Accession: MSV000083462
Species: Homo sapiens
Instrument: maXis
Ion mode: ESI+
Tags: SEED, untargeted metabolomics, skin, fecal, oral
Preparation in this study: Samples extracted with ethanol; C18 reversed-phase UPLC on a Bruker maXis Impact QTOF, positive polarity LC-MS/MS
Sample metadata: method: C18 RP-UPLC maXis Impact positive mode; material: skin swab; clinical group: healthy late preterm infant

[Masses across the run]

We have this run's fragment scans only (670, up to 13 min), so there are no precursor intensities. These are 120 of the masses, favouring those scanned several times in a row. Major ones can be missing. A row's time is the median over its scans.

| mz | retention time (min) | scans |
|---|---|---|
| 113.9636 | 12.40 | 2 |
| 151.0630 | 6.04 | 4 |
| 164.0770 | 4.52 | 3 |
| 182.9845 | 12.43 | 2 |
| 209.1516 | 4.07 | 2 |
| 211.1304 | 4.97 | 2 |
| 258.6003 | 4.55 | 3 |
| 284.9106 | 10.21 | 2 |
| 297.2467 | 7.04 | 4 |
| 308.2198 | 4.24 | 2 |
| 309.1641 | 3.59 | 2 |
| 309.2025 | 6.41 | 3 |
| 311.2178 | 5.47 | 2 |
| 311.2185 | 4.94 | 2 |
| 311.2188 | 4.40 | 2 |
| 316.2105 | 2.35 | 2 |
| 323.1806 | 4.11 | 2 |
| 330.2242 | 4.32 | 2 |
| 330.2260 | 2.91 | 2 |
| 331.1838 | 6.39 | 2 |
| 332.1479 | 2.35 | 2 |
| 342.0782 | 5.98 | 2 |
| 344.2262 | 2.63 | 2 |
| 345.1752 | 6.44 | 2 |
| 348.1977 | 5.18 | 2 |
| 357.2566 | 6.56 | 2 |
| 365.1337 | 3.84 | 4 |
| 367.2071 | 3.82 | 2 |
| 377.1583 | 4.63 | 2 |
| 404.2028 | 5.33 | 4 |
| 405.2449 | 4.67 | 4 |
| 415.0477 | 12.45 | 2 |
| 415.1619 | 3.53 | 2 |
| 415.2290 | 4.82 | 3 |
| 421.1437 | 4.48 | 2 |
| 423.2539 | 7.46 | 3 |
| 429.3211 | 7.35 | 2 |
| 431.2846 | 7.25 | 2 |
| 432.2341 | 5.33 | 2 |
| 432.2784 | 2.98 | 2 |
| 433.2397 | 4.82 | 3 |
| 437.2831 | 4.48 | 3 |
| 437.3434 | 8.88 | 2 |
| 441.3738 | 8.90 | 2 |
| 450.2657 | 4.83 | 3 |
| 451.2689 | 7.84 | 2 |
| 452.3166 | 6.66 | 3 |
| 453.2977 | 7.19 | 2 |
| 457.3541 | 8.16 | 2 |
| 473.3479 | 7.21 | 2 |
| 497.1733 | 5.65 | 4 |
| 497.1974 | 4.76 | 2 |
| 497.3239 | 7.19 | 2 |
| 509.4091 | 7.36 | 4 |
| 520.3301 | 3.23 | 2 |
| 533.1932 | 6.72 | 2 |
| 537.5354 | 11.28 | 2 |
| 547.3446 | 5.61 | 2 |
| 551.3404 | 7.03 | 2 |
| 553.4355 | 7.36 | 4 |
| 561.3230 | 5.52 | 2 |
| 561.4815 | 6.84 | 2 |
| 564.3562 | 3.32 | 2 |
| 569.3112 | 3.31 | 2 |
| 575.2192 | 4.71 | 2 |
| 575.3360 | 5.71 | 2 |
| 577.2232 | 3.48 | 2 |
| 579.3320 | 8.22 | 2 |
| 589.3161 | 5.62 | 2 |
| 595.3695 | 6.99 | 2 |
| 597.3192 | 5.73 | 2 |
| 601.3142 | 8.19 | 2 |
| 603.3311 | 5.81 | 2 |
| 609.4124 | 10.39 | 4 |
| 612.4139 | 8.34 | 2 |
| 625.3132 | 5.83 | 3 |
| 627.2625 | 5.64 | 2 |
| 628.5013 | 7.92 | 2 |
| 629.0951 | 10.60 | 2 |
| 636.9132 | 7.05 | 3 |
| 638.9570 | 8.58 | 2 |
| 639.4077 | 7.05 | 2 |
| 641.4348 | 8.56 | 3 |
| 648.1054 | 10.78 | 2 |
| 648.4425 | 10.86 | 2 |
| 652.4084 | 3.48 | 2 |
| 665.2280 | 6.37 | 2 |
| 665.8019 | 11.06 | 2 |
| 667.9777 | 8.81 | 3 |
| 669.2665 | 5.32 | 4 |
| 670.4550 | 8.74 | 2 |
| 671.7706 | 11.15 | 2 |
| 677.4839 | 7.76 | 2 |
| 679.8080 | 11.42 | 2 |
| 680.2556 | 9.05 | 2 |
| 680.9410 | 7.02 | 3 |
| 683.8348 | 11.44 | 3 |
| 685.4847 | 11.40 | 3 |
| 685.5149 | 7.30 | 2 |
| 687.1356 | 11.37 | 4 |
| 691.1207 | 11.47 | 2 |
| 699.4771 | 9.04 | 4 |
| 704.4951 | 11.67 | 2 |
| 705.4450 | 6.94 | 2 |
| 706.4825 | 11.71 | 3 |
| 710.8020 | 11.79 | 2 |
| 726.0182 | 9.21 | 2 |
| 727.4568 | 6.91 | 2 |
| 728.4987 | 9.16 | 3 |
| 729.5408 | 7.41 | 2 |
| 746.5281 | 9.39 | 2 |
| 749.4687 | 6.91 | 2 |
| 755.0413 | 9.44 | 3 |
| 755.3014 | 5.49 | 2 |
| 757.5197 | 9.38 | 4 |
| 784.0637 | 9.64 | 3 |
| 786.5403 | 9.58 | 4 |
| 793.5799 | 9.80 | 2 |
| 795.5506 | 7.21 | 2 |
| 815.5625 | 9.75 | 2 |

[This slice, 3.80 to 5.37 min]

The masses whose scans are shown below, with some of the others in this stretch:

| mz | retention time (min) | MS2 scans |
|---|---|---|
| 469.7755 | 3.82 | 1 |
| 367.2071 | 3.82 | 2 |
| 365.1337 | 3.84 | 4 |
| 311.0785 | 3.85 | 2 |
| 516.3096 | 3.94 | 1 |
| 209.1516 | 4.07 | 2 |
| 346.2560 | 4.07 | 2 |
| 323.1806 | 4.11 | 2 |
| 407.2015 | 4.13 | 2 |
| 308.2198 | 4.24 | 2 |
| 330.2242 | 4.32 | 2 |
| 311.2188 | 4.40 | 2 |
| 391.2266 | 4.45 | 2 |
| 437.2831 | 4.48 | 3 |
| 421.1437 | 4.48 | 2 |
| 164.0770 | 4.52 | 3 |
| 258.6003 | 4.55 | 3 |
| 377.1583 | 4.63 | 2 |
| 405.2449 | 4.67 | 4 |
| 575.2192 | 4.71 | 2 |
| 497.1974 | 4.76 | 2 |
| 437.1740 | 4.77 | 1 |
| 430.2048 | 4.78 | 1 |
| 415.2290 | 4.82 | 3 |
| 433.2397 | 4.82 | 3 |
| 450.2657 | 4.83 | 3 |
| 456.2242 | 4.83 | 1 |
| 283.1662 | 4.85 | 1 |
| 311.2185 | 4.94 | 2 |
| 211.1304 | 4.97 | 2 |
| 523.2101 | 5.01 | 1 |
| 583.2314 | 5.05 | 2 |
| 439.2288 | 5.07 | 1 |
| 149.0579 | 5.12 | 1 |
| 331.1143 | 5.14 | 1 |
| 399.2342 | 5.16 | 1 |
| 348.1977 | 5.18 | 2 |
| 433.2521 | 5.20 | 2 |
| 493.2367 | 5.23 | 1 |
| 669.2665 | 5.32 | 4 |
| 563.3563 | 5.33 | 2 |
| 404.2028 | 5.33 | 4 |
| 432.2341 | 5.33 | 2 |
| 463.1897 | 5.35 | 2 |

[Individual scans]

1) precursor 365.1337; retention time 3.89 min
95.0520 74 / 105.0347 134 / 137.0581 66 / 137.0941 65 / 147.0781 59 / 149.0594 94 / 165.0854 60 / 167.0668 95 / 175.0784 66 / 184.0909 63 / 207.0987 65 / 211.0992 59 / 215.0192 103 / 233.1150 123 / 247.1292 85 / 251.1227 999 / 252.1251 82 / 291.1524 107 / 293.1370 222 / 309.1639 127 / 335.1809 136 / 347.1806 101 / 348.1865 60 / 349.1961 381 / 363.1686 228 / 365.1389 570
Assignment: Ion formula probably C20H22NaO5+. This scan alone may not settle the call.

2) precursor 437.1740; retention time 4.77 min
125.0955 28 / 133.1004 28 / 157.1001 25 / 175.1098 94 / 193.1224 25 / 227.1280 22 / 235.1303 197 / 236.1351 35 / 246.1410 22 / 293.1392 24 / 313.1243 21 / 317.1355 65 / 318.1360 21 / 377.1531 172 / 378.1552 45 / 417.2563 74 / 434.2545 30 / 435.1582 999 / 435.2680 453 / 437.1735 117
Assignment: C20H30NaO9+; most likely C20H30O9 as [M+Na]+. No structure assigned.

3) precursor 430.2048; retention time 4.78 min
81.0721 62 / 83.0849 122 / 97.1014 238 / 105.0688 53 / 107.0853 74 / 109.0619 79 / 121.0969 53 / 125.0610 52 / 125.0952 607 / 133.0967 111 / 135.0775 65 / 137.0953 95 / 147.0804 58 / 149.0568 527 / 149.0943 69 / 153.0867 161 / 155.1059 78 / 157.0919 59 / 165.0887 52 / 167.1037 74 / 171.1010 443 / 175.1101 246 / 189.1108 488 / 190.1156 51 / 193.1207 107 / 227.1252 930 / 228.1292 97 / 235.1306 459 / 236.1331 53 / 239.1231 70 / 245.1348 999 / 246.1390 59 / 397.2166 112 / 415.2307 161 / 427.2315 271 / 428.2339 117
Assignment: Composition C20H32NO9+; not identified further. This scan alone may not settle the call. Some main peaks are unassigned, so the spectrum may be mixed.

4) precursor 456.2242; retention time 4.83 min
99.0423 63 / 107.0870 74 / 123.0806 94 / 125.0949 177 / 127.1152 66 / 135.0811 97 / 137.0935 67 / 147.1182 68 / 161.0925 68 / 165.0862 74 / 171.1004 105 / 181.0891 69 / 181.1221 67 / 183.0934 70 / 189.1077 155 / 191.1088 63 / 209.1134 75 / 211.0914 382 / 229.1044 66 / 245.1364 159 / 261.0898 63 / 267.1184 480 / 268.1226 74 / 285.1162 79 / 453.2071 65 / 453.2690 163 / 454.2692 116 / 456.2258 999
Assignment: Ion formula probably C21H36NaO9+. The selected precursor is its M+1 isotope peak.

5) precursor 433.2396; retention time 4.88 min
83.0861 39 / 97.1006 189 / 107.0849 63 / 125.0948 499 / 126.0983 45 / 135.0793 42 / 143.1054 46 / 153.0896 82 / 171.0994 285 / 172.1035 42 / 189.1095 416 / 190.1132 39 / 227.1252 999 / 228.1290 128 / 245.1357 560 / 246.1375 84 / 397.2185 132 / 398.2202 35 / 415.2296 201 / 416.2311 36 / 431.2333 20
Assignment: Ion formula probably C21H37O9+. This scan alone may not settle the call. Some main peaks are unassigned, so the spectrum may be mixed.

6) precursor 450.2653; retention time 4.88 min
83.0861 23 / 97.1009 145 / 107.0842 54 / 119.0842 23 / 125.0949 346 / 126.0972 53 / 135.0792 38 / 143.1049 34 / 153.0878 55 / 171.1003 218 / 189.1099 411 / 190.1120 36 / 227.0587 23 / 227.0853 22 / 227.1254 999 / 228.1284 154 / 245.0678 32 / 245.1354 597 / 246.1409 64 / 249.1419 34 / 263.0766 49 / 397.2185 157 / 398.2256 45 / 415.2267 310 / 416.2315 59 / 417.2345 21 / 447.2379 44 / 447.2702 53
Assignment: Composition C21H40NO9+; not identified further. This scan alone may not settle the call.

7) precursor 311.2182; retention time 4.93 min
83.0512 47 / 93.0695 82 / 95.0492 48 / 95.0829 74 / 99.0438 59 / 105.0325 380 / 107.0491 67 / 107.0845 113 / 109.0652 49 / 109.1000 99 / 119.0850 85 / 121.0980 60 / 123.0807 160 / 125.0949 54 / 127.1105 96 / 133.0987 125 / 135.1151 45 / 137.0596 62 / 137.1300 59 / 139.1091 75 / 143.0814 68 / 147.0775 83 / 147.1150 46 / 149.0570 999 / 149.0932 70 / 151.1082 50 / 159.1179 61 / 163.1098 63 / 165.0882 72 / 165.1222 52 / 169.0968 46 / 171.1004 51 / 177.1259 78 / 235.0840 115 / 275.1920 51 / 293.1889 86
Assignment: Composition C18H31O4+; not identified further. This scan alone may not settle the call. Some main peaks are unassigned, so the spectrum may be mixed.

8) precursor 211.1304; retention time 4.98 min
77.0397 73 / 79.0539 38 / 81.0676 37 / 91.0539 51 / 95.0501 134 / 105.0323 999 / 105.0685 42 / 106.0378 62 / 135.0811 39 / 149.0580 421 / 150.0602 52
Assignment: Ion formula probably C12H19O3+. This scan alone may not settle the call.
Annotated peaks: 77.0397 C6H5+; 91.0539 C7H7+; 95.0501 C6H7O+; 105.0323 C7H5O+; 105.0685 C8H9+

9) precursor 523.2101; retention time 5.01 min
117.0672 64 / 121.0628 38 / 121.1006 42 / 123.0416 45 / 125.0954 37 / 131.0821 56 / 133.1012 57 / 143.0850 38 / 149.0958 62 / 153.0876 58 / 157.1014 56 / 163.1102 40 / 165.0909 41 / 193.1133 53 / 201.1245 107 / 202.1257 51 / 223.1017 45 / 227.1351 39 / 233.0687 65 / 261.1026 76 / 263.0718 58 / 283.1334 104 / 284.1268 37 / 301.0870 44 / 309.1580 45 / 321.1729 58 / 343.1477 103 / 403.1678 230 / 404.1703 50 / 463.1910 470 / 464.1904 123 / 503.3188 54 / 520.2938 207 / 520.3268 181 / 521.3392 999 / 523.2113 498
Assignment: Ion formula probably C24H36NaO11+. This scan alone may not settle the call. Some main peaks are unassigned, so the spectrum may be mixed.

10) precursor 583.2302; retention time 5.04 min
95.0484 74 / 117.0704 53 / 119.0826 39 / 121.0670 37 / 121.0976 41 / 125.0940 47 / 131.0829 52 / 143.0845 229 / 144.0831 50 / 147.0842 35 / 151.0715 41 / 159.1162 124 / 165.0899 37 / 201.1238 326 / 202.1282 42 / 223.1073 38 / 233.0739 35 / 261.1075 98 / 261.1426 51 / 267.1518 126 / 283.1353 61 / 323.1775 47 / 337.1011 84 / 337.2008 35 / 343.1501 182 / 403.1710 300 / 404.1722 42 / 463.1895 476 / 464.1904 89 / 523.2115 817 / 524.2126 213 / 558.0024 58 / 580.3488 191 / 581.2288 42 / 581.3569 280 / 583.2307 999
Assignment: C26H40NaO13+; most likely C26H40O13 as [M+Na]+. No structure assigned.
Annotated peaks: 117.0704 C9H9+; 125.0940 C6H14NaO+; 151.0715 C7H12NaO2+; 201.1238 C12H18NaO+; 223.1073 C14H16NaO+; 261.1075 C13H18NaO4+; 283.1353 C18H19O3+; 337.1011 C9H21O13+; 343.1501 C18H24NaO5+; 403.1710 C20H28NaO7+; 463.1895 C22H32NaO9+; 523.2115 C24H36NaO11+; 583.2307 precursor

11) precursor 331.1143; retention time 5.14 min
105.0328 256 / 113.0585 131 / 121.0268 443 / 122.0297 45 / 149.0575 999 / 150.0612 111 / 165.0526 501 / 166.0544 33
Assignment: C18H19O6+; most likely C18H18O6 as [M+H]+. No structure assigned. Some main peaks are unassigned, so the spectrum may be mixed.

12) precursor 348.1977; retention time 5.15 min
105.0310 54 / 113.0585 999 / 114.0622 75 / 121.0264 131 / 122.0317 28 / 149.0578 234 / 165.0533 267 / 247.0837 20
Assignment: Likely Tetraethylene glycol dimethacrylate, C=C(C)C(=O)OCCOCCOCCOCCOC(=O)C(=C)C (C16H26O7, [M+NH4]+). This scan alone may not settle the call.
Annotated peaks: 113.0585 C6H9O2+; 165.0533 C9H9O3+
Chance of each structure for C16H26O7 [M+NH4]+: Tetraethylene glycol dimethacrylate, C=C(C)C(=O)OCCOCCOCCOCCOC(=O)C(=C)C: 0.70; not listed: 0.30

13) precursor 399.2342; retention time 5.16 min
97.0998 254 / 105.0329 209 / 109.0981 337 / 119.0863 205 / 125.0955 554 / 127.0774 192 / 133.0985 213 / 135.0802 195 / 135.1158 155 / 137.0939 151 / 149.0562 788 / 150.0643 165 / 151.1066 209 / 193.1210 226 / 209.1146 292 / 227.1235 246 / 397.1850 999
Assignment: Fragments with one fitting formula: 151.1066 C5H15N2O3+, 127.0774 C7H11O2+, 97.0998 C7H13+.

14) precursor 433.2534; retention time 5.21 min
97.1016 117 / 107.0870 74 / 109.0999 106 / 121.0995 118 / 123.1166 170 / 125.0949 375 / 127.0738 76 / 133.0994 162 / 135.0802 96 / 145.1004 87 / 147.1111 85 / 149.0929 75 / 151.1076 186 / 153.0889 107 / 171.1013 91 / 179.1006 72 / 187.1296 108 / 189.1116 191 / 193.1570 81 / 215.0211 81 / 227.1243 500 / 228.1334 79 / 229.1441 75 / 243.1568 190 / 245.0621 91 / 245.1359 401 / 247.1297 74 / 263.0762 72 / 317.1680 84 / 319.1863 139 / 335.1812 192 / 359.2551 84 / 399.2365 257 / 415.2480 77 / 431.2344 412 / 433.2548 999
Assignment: Precursor loses C2H2O3 to 359.2551. Fragments with one fitting formula: 107.0870 C8H11+, 97.1016 C7H13+.

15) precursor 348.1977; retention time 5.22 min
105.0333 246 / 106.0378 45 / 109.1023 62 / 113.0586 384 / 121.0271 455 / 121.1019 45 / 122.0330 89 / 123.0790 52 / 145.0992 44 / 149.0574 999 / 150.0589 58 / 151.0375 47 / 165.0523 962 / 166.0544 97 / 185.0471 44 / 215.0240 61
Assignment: Ion formula probably C16H30NO7+. This scan alone may not settle the call. Some main peaks are unassigned, so the spectrum may be mixed.

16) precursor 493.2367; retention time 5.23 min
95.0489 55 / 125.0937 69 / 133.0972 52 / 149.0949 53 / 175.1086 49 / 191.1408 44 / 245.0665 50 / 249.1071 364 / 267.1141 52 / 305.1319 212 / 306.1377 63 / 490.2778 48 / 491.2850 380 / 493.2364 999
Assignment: Ion formula probably C24H38NaO9+. This scan alone may not settle the call.

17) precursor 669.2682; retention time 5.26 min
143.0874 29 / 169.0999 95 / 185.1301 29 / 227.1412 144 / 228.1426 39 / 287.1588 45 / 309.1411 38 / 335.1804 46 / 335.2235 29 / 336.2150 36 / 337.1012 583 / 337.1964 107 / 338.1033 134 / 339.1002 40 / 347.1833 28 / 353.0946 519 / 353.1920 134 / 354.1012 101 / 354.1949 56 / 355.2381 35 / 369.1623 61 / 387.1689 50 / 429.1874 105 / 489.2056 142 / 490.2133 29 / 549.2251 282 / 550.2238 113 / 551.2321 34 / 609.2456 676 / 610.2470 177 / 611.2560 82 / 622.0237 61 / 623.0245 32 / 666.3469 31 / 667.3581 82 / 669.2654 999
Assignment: Precursor loses C2H4O2 to 609.2456, C6H12O6 to 489.2056.

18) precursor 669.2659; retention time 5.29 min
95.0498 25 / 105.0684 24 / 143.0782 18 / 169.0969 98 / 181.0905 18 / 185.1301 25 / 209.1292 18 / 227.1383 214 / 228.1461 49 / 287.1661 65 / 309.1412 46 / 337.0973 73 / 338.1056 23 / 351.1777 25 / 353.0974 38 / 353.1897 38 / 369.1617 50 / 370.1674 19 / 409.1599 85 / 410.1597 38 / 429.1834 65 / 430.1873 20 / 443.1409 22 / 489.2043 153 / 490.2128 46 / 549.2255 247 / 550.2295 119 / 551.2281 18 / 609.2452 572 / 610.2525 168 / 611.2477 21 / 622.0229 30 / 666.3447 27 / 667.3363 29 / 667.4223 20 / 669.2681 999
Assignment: Ion formula probably C30H46NaO15+. This scan alone may not settle the call.

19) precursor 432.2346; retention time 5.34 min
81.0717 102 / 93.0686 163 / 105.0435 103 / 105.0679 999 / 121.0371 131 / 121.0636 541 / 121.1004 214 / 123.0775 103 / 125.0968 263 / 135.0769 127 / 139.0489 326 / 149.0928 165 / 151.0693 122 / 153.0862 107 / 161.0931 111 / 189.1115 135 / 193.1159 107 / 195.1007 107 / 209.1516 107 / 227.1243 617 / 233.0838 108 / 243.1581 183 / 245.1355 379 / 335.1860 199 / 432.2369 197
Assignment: Composition C24H34NO6+; not identified further. This scan alone may not settle the call.

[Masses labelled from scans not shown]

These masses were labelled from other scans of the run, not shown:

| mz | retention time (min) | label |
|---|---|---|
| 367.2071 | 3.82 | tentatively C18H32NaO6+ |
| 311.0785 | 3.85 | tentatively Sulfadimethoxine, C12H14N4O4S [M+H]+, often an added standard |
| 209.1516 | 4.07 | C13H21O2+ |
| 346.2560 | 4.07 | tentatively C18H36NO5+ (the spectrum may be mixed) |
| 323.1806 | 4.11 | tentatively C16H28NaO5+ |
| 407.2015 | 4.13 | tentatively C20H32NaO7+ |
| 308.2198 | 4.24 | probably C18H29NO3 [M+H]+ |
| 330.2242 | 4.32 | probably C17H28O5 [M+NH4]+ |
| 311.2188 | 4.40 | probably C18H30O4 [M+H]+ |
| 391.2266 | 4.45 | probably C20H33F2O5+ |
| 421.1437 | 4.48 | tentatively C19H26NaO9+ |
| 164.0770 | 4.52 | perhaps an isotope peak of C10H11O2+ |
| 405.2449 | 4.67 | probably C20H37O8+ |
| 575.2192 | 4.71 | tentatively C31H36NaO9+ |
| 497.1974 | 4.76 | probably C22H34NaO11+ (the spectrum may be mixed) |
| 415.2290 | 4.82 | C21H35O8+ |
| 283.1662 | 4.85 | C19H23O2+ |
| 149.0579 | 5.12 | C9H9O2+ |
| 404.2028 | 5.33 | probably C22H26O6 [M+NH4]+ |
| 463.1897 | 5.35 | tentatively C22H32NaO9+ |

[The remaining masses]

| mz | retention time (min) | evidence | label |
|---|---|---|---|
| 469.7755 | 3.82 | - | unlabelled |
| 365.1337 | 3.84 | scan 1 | tentatively C20H22NaO5+ |
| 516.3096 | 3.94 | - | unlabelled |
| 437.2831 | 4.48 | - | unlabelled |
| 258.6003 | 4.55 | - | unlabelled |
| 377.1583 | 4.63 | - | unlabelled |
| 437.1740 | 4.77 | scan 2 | probably C20H30O9 [M+Na]+ |
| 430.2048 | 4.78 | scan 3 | probably C20H32NO9+ (the spectrum may be mixed) |
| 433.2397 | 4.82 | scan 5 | tentatively C21H37O9+ (the spectrum may be mixed) |
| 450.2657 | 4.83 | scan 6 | probably C21H40NO9+ |
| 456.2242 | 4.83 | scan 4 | perhaps an isotope peak of C21H36NaO9+ |
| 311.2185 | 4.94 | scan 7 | probably C18H31O4+ (the spectrum may be mixed) |
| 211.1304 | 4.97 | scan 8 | tentatively C12H19O3+ |
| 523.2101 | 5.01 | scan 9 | tentatively C24H36NaO11+ (the spectrum may be mixed) |
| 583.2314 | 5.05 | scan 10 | probably C26H40O13 [M+Na]+ |
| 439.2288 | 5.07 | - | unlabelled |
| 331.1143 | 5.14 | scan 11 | probably C18H18O6 [M+H]+ (the spectrum may be mixed) |
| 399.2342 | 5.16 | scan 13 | unlabelled |
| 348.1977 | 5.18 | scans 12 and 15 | likely Tetraethylene glycol dimethacrylate, C16H26O7 [M+NH4]+, usually a lab contaminant |
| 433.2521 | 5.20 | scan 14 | unlabelled |
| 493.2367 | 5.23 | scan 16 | tentatively C24H38NaO9+ |
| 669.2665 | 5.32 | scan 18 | tentatively C30H46NaO15+ |
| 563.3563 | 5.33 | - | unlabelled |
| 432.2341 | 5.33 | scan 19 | probably C24H34NO6+ |